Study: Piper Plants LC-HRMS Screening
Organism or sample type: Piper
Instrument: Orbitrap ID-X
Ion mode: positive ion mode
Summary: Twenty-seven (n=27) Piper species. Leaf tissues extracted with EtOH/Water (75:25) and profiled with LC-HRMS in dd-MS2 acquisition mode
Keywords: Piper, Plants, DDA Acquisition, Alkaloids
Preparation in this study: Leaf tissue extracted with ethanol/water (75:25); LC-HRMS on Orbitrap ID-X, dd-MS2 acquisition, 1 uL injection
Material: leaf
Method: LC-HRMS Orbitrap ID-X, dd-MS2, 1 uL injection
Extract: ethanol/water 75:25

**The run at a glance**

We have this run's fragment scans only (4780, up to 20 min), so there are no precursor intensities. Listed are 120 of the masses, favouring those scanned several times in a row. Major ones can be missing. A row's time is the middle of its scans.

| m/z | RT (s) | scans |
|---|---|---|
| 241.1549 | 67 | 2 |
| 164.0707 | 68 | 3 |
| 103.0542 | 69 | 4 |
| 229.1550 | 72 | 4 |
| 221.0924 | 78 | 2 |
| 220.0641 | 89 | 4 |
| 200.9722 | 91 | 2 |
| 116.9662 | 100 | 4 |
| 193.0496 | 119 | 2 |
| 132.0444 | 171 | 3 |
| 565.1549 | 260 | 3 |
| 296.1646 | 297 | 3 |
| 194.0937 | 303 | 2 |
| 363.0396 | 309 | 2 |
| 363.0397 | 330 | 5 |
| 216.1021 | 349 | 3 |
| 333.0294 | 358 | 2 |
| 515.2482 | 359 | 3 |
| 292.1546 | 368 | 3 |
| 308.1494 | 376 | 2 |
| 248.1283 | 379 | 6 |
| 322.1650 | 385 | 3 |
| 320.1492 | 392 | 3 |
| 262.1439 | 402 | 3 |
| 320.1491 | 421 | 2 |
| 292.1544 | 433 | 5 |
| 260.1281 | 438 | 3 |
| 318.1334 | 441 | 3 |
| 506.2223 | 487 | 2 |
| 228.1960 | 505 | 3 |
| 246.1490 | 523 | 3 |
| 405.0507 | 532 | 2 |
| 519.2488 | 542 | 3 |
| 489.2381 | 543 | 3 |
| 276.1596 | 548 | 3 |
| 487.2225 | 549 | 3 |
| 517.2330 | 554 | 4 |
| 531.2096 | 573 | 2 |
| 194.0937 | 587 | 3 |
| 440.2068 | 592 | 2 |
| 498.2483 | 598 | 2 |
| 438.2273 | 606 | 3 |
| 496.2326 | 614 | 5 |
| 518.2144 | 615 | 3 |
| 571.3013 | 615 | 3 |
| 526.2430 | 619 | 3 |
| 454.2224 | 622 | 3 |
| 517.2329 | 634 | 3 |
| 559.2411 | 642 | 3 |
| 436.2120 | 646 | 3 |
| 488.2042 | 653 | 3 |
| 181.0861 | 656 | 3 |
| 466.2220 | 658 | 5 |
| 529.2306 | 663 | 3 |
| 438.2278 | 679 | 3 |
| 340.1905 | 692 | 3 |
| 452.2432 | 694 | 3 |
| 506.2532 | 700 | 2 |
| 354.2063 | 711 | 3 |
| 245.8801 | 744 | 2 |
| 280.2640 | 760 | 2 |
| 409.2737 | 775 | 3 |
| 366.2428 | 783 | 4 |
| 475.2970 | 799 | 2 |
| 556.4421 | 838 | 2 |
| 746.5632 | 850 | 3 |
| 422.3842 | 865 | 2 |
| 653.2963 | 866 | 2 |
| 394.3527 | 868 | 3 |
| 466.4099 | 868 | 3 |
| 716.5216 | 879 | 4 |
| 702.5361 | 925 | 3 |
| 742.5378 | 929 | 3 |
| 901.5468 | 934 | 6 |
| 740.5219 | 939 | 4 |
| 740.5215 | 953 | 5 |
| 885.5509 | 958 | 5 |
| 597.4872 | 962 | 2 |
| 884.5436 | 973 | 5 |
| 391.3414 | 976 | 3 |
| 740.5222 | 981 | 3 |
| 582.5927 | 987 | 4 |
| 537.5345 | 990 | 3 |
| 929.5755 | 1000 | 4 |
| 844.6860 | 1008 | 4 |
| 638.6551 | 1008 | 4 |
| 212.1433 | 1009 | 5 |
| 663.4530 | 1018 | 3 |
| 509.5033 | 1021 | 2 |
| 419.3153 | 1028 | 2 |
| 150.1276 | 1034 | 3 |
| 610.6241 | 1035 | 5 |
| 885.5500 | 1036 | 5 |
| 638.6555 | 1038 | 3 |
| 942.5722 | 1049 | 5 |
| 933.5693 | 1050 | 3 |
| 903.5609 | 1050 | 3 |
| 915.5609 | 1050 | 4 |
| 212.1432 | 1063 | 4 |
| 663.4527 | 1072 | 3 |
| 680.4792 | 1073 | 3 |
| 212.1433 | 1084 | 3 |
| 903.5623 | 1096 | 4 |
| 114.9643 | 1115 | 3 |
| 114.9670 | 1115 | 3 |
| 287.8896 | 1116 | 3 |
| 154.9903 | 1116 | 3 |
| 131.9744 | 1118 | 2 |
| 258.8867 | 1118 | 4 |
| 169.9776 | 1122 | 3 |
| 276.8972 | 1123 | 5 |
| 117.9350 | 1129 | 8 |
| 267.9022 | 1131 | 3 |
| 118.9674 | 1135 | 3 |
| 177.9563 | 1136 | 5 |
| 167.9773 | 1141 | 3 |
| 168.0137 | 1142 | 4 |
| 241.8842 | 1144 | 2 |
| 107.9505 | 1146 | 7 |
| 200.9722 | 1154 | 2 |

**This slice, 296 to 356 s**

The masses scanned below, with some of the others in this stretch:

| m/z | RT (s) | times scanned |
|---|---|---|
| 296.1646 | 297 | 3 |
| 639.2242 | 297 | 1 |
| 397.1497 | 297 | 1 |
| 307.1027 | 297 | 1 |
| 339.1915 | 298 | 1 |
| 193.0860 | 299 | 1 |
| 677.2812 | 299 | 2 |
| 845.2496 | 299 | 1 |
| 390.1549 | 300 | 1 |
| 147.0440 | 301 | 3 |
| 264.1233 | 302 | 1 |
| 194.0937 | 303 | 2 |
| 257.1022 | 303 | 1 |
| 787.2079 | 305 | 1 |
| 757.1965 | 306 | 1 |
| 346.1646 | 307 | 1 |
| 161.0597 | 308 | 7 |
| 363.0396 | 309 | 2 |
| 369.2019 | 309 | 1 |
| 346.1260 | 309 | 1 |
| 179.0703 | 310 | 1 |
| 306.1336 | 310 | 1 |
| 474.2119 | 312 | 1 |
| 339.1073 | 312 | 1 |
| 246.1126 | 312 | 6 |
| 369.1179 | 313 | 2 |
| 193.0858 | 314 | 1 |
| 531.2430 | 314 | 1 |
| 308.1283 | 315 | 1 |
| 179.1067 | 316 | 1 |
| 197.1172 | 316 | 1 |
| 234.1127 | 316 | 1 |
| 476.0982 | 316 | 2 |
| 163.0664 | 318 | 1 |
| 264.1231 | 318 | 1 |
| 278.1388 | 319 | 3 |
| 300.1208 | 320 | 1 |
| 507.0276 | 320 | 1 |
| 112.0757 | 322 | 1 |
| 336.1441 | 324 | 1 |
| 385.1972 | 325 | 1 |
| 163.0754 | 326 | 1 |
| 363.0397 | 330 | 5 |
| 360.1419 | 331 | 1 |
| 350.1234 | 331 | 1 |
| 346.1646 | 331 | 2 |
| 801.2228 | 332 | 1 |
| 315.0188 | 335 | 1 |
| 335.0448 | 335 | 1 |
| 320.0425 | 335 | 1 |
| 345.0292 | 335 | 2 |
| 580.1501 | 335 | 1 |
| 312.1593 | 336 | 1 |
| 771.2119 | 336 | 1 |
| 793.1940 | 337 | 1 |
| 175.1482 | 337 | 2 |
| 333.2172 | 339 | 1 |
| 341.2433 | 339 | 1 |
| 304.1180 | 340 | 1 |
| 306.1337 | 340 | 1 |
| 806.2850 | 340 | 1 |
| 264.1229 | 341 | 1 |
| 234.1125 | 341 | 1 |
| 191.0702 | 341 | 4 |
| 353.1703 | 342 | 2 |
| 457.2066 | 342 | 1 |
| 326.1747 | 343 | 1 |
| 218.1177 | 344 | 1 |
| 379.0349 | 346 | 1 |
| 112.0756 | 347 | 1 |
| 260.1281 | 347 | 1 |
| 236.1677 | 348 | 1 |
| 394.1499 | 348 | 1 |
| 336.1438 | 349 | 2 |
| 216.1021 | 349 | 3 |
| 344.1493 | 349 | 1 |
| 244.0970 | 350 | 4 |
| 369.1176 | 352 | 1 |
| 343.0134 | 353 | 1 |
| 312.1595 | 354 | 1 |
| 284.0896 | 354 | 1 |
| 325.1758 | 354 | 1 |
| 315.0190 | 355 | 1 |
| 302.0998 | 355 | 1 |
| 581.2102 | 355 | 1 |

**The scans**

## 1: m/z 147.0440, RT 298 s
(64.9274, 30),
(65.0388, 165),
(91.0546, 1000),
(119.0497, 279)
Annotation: The ion is C9H7O2+. Possibly formed in the source.
Annotated peaks:
65.0388 C5H5+ loss of C4H2O2
91.0546 C7H7+ loss of C2O2
119.0497 C8H7O+ loss of CO

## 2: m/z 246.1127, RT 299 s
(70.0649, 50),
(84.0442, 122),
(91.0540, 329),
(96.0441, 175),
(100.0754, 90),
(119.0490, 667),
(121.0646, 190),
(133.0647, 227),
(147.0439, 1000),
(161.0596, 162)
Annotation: The ion is C14H16NO3+.
Annotated peaks:
70.0649 C4H8N+ loss of C10H8O3
84.0442 C4H6NO+ loss of C10H10O2
91.0540 C7H7+ loss of C7H9NO3
96.0441 C5H6NO+ loss of C9H10O2
100.0754 C5H10NO+ loss of C9H6O2
119.0490 C8H7O+ loss of C6H9NO2
121.0646 C8H9O+ loss of C6H7NO2
133.0647 C9H9O+ loss of C5H7NO2
147.0439 C9H7O2+ loss of C5H9NO
161.0596 C10H9O2+ loss of C4H7NO

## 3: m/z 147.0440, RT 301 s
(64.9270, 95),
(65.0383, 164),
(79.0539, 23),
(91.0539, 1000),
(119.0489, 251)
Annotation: The ion is C9H7O2+.
Annotated peaks:
65.0383 C5H5+ loss of C4H2O2
91.0539 C7H7+ loss of C2O2
119.0489 C8H7O+ loss of CO

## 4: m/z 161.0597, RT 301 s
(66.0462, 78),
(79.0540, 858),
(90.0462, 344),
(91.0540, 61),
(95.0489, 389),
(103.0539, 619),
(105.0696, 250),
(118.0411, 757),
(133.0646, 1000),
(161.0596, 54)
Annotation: The ion is C10H9O2+.
Annotated peaks:
79.0540 C6H7+ loss of C4H2O2
90.0462 C7H6+•
91.0540 C7H7+ loss of C3H2O2
95.0489 C6H7O+ loss of C4H2O
103.0539 C8H7+ loss of C2H2O2
105.0696 C8H9+ loss of C2O2
118.0411 C8H6O+•
133.0646 C9H9O+ loss of CO
161.0596 C10H9O2+ (precursor)

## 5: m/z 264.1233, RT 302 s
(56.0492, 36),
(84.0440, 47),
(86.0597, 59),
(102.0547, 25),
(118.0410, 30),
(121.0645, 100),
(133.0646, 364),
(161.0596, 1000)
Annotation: The ion is C14H18NO4+.
Annotated peaks:
84.0440 C4H6NO+ loss of C10H12O3
86.0597 C4H8NO+ loss of C10H10O3
121.0645 C8H9O+ loss of C6H9NO3
133.0646 C9H9O+ loss of C5H9NO3
161.0596 C10H9O2+ loss of C4H9NO2

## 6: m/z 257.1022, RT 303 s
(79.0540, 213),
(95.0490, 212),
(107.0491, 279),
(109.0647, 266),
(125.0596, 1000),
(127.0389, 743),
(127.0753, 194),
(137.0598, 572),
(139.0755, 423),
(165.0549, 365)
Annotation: Ion C12H17O6+, likely [M+H]+ of C12H16O6; structure open.
Annotated peaks:
79.0540 C6H7+ loss of C6H10O6
95.0490 C6H7O+ loss of C6H10O5
107.0491 C7H7O+ loss of C5H10O5
109.0647 C7H9O+ loss of C5H8O5
125.0596 C7H9O2+ loss of C5H8O4
127.0389 C6H7O3+ loss of C6H10O3
127.0753 C7H11O2+ loss of C5H6O4
137.0598 C8H9O2+ loss of C4H8O4
139.0755 C8H11O2+ loss of C4H6O4
165.0549 C9H9O3+ loss of C3H8O3

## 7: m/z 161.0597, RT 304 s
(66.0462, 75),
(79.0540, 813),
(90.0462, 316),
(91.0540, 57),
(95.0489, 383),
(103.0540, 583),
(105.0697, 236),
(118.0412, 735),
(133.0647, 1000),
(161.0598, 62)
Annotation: The ion is C10H9O2+.
Annotated peaks:
79.0540 C6H7+ loss of C4H2O2
90.0462 C7H6+•
91.0540 C7H7+ loss of C3H2O2
95.0489 C6H7O+ loss of C4H2O
103.0540 C8H7+ loss of C2H2O2
105.0697 C8H9+ loss of C2O2
118.0412 C8H6O+•
133.0647 C9H9O+ loss of CO
161.0598 C10H9O2+ (precursor)

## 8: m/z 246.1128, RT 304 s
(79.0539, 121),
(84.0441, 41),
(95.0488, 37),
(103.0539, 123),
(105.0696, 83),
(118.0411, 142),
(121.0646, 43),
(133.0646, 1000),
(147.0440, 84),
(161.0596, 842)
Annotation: The ion is C14H16NO3+. Likely class: Cinnamic acids and derivatives.
Annotated peaks:
79.0539 C6H7+ loss of C8H9NO3
84.0441 C4H6NO+ loss of C10H10O2
103.0539 C8H7+ loss of C6H9NO3
105.0696 C8H9+ loss of C6H7NO3
118.0411 C8H6O+•
121.0646 C8H9O+ loss of C6H7NO2
133.0646 C9H9O+ loss of C5H7NO2
147.0440 C9H7O2+ loss of C5H9NO
161.0596 C10H9O2+ loss of C4H7NO

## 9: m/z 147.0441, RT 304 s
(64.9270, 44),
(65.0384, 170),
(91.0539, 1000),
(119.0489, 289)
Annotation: The ion is C9H7O2+.
Annotated peaks:
65.0384 C5H5+ loss of C4H2O2
91.0539 C7H7+ loss of C2O2
119.0489 C8H7O+ loss of CO

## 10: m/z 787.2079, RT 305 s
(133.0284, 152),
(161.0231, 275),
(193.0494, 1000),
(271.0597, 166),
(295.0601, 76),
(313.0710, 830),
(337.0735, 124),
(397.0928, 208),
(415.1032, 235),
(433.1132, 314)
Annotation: Ion C37H39O19+, likely [M+H]+ of C37H38O19; structure open. Likely class: Flavonoids.
Annotated peaks:
133.0284 C8H5O2+
161.0231 C9H5O3+
193.0494 C10H9O4+
271.0597 C15H11O5+
295.0601 C17H11O5+
313.0710 C17H13O6+
433.1132 C21H21O10+
Ranked candidates for C37H38O19 [M+H]+:
7-O-[6-(6-methoxycaffeoyl)glucosyl]isovitexin, COc1cc(O)c(O)cc1C=CC(=O)OCC1OC(Oc2cc3oc(-c4ccc(O)cc4)cc(=O)c3c(O)c2C2OC(CO)C(O)C(O)C2O)C(O)C(O)C1O: 0.13
other: 0.87

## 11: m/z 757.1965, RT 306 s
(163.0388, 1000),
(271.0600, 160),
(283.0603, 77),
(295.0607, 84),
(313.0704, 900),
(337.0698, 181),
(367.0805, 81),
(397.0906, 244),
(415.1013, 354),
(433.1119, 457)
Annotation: Tentatively O=C(C=Cc1ccc(O)c(O)c1)OCC1OC(OC2C(c3c(O)cc4oc(-c5ccc(O)cc5)cc(=O)c4c3O)OC(CO)C(O)C2O)C(O)C(O)C1O or a related isomer (C36H36O18, [M+H]+).
Annotated peaks:
163.0388 C9H7O3+
271.0600 C15H11O5+
283.0603 C16H11O5+
313.0704 C17H13O6+
337.0698 C19H13O6+
367.0805 C20H15O7+
397.0906 C21H17O8+
415.1013 C21H19O9+
433.1119 C21H21O10+
Ranked candidates for C36H36O18 [M+H]+:
O=C(C=Cc1ccc(O)c(O)c1)OCC1OC(OC2C(c3c(O)cc4oc(-c5ccc(O)cc5)cc(=O)c4c3O)OC(CO)C(O)C2O)C(O)C(O)C1O: 0.23
Isovitexin 7-O-(6'''-caffeoyl)-glucopyranoside, O=C(C=Cc1ccc(O)c(O)c1)OCC1OC(Oc2cc3oc(-c4ccc(O)cc4)cc(=O)c3c(O)c2C2OC(CO)C(O)C(O)C2O)C(O)C(O)C1O: 0.08
other: 0.69

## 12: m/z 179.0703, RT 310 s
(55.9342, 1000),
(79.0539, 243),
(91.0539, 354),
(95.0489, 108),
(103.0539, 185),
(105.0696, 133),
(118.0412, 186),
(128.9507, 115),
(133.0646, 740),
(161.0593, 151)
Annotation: Ion formula probably C10H11O3+. Possibly formed in the source.
Annotated peaks:
79.0539 C6H7+ loss of C4H4O3
91.0539 C7H7+ loss of C3H4O3
95.0489 C6H7O+ loss of C4H4O2
103.0539 C8H7+ loss of C2H4O3
105.0696 C8H9+ loss of C2H2O3
118.0412 C8H6O+•
133.0646 C9H9O+ loss of CH2O2
161.0593 C10H9O2+ loss of H2O

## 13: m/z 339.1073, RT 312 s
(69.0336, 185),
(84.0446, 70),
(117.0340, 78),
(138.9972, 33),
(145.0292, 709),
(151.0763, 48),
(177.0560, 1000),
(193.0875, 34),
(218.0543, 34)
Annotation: Fragments with one fitting formula: 84.0446 C4H6NO+, 69.0336 C4H5O+. Formula: undetermined. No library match.

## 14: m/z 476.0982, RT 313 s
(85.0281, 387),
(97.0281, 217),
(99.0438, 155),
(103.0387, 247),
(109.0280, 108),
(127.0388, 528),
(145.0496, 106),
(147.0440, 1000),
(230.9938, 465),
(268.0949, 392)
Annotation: Fragments with one fitting formula: 145.0496 C6H9O4+, 127.0388 C6H7O3+, 109.0280 C6H5O2+, 103.0387 C4H7O3+, 99.0438 C5H7O2+, 97.0281 C5H5O2+, 85.0281 C4H5O2+. Formula: undetermined. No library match.

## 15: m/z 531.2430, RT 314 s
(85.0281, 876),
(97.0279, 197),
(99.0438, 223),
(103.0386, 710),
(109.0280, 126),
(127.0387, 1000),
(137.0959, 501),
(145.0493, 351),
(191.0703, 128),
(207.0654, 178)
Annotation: Ion C25H39O12+, likely [M+H]+ of C25H38O12; structure open.
Annotated peaks:
85.0281 C4H5O2+
97.0279 C5H5O2+
99.0438 C5H7O2+
103.0386 C4H7O3+
109.0280 C6H5O2+
127.0387 C6H7O3+
137.0959 C9H13O+
145.0493 C6H9O4+
191.0703 C11H11O3+
207.0654 C11H11O4+

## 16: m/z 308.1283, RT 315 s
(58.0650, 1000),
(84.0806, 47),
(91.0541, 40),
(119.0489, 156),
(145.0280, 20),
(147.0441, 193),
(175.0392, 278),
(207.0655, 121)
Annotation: Ion formula probably C19H18NO3+.
Annotated peaks:
58.0650 C3H8N+
84.0806 C5H10N+
119.0489 C8H7O+ loss of C11H11NO2
147.0441 C9H7O2+ loss of C10H11NO
175.0392 C10H7O3+ loss of C9H11N

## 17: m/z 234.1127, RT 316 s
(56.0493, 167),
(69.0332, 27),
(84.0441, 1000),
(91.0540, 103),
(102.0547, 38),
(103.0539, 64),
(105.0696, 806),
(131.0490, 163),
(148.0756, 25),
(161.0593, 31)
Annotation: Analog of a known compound (O=C(O)CCC(NC(=O)CCc1ccccc1)C(=O)O); mass difference -46.0055, -CH2O2. Formula C13H15NO3, [M+H]+. The link is tentative.
Annotated peaks:
56.0493 C3H6N+ loss of C10H10O3
84.0441 C4H6NO+ loss of C9H10O2
91.0540 C7H7+ loss of C6H9NO3
102.0547 C4H8NO2+ loss of C9H8O
103.0539 C8H7+ loss of C5H9NO3
105.0696 C8H9+ loss of C5H7NO3

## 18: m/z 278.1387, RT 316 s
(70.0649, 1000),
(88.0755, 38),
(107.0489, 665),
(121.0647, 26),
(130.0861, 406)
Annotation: The ion is C15H20NO4+.
Annotated peaks:
70.0649 C4H8N+
107.0489 C7H7O+ loss of C8H13NO3
130.0861 C6H12NO2+ loss of C9H8O2

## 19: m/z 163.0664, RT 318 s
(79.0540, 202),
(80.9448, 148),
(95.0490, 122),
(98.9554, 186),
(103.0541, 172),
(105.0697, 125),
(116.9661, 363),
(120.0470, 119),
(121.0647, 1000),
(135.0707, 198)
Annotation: Neutral losses: CO to 135.0707. Formula: undetermined. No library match.

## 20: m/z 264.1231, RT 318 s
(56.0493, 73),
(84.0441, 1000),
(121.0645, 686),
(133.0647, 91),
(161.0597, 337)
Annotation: The ion is C14H18NO4+.
Annotated peaks:
56.0493 C3H6N+
84.0441 C4H6NO+ loss of C10H12O3
121.0645 C8H9O+ loss of C6H9NO3
133.0647 C9H9O+ loss of C5H9NO3
161.0597 C10H9O2+ loss of C4H9NO2

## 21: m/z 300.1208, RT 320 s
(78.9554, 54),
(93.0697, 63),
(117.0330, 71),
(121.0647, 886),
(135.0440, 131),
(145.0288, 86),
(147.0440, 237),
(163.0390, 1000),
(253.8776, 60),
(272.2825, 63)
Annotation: Ion C15H19NNaO4+, likely [M+Na]+ of C15H19NO4; structure open. This ion alone may not settle the call.
Annotated peaks:
93.0697 C7H9+
117.0330 C8H5O+ loss of C7H14NNaO3
121.0647 C8H9O+ loss of C7H10NNaO3
135.0440 C8H7O2+ loss of C7H12NNaO2
145.0288 C9H5O2+ loss of C6H14NNaO2
147.0440 C9H7O2+ loss of C6H12NNaO2
163.0390 C9H7O3+ loss of C6H12NNaO

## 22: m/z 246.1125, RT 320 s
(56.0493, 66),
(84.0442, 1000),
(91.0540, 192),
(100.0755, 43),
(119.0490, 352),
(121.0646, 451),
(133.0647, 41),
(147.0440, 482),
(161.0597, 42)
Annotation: The ion is C14H16NO3+.
Annotated peaks:
56.0493 C3H6N+ loss of C11H10O3
84.0442 C4H6NO+ loss of C10H10O2
91.0540 C7H7+ loss of C7H9NO3
100.0755 C5H10NO+ loss of C9H6O2
119.0490 C8H7O+ loss of C6H9NO2
121.0646 C8H9O+ loss of C6H7NO2
133.0647 C9H9O+ loss of C5H7NO2
147.0440 C9H7O2+ loss of C5H9NO
161.0597 C10H9O2+ loss of C4H7NO

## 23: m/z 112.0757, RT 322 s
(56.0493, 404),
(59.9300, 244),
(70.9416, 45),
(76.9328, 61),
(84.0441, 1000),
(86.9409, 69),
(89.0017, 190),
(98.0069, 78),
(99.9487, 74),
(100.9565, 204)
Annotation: The ion is C6H10NO+.
Annotated peaks:
56.0493 C3H6N+ loss of C3H4O
84.0441 C4H6NO+ loss of C2H4

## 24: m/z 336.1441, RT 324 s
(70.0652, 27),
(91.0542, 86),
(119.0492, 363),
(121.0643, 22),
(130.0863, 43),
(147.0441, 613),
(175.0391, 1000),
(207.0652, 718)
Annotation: The ion is C17H22NO6+.
Annotated peaks:
91.0542 C7H7+
119.0492 C8H7O+
130.0863 C6H12NO2+
147.0441 C9H7O2+ loss of C8H15NO4
175.0391 C10H7O3+ loss of C7H15NO3
207.0652 C11H11O4+ loss of C6H11NO2

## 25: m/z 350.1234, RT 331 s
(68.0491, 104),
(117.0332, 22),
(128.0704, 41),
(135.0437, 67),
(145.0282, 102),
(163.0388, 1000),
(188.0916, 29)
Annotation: The ion is C17H20NO7+.
Annotated peaks:
68.0491 C4H6N+
128.0704 C6H10NO2+
135.0437 C8H7O2+
145.0282 C9H5O2+
163.0388 C9H7O3+ loss of C8H13NO4

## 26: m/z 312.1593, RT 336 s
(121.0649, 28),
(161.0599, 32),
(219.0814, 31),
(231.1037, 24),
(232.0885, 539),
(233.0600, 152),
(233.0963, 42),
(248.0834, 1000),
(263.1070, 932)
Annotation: The ion is C19H22NO3+.
Annotated peaks:
232.0885 C17H12O+•
233.0963 C17H13O+
248.0834 C17H12O2+•
263.1070 C18H15O2+

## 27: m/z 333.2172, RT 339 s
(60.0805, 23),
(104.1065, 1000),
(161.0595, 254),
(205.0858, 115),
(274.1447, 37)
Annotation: C19H29N2O3+ fits the precursor's mass; [M+H]+ of C19H28N2O3. Structure not assigned.
Annotated peaks:
104.1065 C5H14NO+
161.0595 C10H9O2+ loss of C9H20N2O
205.0858 C12H13O3+ loss of C7H16N2

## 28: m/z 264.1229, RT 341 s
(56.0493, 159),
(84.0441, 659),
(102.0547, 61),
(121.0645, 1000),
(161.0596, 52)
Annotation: The ion is C14H18NO4+.
Annotated peaks:
56.0493 C3H6N+
84.0441 C4H6NO+ loss of C10H12O3
102.0547 C4H8NO2+ loss of C10H10O2
121.0645 C8H9O+ loss of C6H9NO3
161.0596 C10H9O2+ loss of C4H9NO2

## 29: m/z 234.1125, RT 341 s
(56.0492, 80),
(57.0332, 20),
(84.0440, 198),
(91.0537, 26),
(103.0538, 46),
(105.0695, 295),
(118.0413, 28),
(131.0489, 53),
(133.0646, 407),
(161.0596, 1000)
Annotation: Ion C13H16NO3+, likely [M+H]+ of C13H15NO3; structure open.
Annotated peaks:
56.0492 C3H6N+ loss of C10H10O3
84.0440 C4H6NO+ loss of C9H10O2
103.0538 C8H7+ loss of C5H9NO3
105.0695 C8H9+ loss of C5H7NO3
131.0489 C9H7O+ loss of C4H9NO2
133.0646 C9H9O+ loss of C4H7NO2
161.0596 C10H9O2+ loss of C3H7NO

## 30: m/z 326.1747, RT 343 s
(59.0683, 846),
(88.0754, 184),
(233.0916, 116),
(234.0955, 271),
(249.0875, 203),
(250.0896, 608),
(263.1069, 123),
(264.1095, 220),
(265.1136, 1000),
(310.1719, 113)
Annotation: The ion is C20H24NO3+. A better scan would help confirm this. Much of the strong signal is not assigned to this ion.

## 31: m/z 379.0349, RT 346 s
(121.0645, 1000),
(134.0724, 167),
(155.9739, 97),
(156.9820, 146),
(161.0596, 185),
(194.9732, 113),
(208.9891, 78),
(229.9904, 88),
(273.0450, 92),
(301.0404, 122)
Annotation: Fragments with one fitting formula: 121.0645 C8H9O+. Formula: undetermined. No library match.

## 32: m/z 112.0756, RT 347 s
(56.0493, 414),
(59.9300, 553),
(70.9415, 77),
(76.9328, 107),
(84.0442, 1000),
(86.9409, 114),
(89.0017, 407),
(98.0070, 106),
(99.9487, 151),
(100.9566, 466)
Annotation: The ion is C6H10NO+. Much of the strong signal is not assigned to this ion.

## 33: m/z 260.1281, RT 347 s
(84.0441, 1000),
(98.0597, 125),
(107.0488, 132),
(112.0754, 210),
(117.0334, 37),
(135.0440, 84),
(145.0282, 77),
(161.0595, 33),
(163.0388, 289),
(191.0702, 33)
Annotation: Ion C15H18NO3+, likely [M+H]+ of C15H17NO3; structure open.
Annotated peaks:
84.0441 C4H6NO+ loss of C11H12O2
98.0597 C5H8NO+ loss of C10H10O2
107.0488 C7H7O+ loss of C8H11NO2
112.0754 C6H10NO+ loss of C9H8O2
135.0440 C8H7O2+ loss of C7H11NO
145.0282 C9H5O2+ loss of C6H13NO
163.0388 C9H7O3+ loss of C6H11N

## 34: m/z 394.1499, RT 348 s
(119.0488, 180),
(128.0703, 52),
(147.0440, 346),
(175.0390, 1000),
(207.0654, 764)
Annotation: The ion is C19H24NO8+.
Annotated peaks:
119.0488 C8H7O+
128.0703 C6H10NO2+
147.0440 C9H7O2+
175.0390 C10H7O3+
207.0654 C11H11O4+ loss of C8H13NO4

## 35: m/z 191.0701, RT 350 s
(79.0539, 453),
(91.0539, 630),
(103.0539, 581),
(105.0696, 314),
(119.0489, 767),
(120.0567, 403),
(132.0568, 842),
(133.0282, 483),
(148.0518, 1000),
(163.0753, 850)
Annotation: The ion is C11H11O3+. Likely class: Cinnamic acids and derivatives.
Annotated peaks:
79.0539 C6H7+ loss of C5H4O3
91.0539 C7H7+ loss of C4H4O3
103.0539 C8H7+ loss of C3H4O3
105.0696 C8H9+ loss of C3H2O3
119.0489 C8H7O+ loss of C3H4O2
120.0567 C8H8O+•
132.0568 C9H8O+•
133.0282 C8H5O2+ loss of C3H6O
148.0518 C9H8O2+•
163.0753 C10H11O2+ loss of CO

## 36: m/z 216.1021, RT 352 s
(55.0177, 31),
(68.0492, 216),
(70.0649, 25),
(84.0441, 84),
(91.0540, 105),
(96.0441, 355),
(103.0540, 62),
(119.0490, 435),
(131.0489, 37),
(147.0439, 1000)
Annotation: The ion is C13H14NO2+. Likely class: Cinnamic acids and derivatives.
Annotated peaks:
68.0492 C4H6N+ loss of C9H8O2
84.0441 C4H6NO+ loss of C9H8O
91.0540 C7H7+ loss of C6H7NO2
96.0441 C5H6NO+ loss of C8H8O
103.0540 C8H7+ loss of C5H7NO2
119.0490 C8H7O+ loss of C5H7NO
147.0439 C9H7O2+ loss of C4H7N

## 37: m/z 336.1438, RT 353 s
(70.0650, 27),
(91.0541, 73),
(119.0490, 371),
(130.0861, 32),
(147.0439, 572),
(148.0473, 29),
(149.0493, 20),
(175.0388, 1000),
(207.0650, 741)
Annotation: The ion is C17H22NO6+.
Annotated peaks:
91.0541 C7H7+
119.0490 C8H7O+
147.0439 C9H7O2+ loss of C8H15NO4
175.0388 C10H7O3+ loss of C7H15NO3
207.0650 C11H11O4+ loss of C6H11NO2

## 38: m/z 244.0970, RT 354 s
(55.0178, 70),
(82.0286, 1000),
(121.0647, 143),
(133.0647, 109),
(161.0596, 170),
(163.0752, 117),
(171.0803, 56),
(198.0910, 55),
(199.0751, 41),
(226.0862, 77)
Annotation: The ion is C14H14NO3+.
Annotated peaks:
55.0178 C3H3O+ loss of C11H11NO2
82.0286 C4H4NO+ loss of C10H10O2
121.0647 C8H9O+ loss of C6H5NO2
133.0647 C9H9O+ loss of C5H5NO2
161.0596 C10H9O2+ loss of C4H5NO
163.0752 C10H11O2+ loss of C4H3NO
171.0803 C12H11O+ loss of C2H3NO2
198.0910 C13H12NO+ loss of CH2O2
199.0751 C13H11O2+ loss of CH3NO
226.0862 C14H12NO2+ loss of H2O

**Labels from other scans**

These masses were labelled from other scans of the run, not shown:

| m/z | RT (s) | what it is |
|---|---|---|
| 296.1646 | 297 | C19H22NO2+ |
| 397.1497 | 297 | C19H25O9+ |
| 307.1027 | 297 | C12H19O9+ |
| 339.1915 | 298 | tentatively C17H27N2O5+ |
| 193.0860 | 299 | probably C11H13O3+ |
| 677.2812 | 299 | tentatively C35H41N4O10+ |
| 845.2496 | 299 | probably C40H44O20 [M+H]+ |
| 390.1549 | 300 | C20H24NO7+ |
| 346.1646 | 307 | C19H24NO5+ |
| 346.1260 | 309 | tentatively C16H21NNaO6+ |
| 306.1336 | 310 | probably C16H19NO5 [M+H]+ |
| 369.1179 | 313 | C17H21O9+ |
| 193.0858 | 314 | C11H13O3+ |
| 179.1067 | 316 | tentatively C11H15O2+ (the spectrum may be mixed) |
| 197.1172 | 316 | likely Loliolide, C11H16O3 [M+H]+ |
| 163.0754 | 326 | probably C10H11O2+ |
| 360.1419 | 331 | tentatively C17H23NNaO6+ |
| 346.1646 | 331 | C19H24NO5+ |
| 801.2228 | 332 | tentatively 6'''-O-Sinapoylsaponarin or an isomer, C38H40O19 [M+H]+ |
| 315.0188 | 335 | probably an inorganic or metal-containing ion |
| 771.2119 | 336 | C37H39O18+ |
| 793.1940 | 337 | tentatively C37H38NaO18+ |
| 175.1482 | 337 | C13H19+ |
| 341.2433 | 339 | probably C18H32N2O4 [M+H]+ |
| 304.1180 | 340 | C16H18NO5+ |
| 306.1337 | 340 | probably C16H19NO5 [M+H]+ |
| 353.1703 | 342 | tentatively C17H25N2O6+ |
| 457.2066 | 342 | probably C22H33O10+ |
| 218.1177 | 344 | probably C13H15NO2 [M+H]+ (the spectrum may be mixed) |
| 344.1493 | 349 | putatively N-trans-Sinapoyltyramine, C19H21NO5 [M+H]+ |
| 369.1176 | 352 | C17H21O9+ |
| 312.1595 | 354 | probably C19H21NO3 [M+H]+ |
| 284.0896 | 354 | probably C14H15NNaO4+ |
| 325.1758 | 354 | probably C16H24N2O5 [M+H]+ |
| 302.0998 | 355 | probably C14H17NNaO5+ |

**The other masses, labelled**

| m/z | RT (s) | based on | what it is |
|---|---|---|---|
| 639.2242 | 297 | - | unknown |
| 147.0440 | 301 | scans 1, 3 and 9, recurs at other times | C9H7O2+ (perhaps background, or a peak's tail) |
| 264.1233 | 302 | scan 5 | C14H18NO4+ |
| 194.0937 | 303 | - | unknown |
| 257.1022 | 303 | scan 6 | probably C12H16O6 [M+H]+ |
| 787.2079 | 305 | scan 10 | probably C37H38O19 [M+H]+ |
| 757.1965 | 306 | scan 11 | tentatively O=C(C=Cc1ccc(O)c(O)c1)OCC1OC(OC2C(c3c(O)cc4oc(-c5ccc(O)cc5)cc(=O)c4c3O)OC(CO)C(O)C2O)C(O)C(O)C1O or an isomer, C36H36O18 [M+H]+ |
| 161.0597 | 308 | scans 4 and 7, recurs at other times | C10H9O2+ (perhaps background, or a peak's tail) |
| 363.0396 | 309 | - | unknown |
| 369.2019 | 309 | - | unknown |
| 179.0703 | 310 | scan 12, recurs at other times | tentatively C10H11O3+ (perhaps background, or a peak's tail) |
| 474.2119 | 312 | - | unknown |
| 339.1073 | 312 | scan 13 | unknown |
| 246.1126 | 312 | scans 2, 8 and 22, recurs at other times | C14H16NO3+ (perhaps background, or a peak's tail) |
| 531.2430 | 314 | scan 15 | probably C25H38O12 [M+H]+ |
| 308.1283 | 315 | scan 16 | tentatively C19H18NO3+ |
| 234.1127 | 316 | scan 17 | probably C13H15NO3 [M+H]+ |
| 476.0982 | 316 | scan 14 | unknown |
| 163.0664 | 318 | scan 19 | unknown |
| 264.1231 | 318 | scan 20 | C14H18NO4+ |
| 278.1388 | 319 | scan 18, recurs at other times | C15H20NO4+ (perhaps background, or a peak's tail) |
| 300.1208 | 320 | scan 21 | probably C15H19NO4 [M+Na]+ |
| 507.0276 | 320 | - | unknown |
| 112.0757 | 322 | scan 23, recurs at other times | C6H10NO+ (perhaps background, or a peak's tail) |
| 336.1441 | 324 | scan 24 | C17H22NO6+ |
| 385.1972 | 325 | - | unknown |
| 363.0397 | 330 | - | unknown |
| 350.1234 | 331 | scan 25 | C17H20NO7+ |
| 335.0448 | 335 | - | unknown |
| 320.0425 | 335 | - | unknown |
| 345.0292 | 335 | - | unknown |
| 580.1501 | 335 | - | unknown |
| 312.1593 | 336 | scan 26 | C19H22NO3+ |
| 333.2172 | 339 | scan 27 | probably C19H28N2O3 [M+H]+ |
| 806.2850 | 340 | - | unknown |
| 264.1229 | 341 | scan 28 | C14H18NO4+ |
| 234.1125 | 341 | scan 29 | probably C13H15NO3 [M+H]+ |
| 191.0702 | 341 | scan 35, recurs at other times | C11H11O3+ (perhaps background, or a peak's tail) |
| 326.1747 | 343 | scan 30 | probably C20H24NO3+ (the spectrum may be mixed) |
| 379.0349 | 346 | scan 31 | unknown |
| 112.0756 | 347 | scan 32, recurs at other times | probably C6H10NO+ (the spectrum may be mixed) (perhaps background, or a peak's tail) |
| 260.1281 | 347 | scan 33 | probably C15H17NO3 [M+H]+ |
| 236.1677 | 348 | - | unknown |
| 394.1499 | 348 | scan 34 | C19H24NO8+ |
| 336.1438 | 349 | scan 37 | C17H22NO6+ |
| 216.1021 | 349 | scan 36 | C13H14NO2+ |
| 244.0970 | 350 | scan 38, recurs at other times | C14H14NO3+ (perhaps background, or a peak's tail) |
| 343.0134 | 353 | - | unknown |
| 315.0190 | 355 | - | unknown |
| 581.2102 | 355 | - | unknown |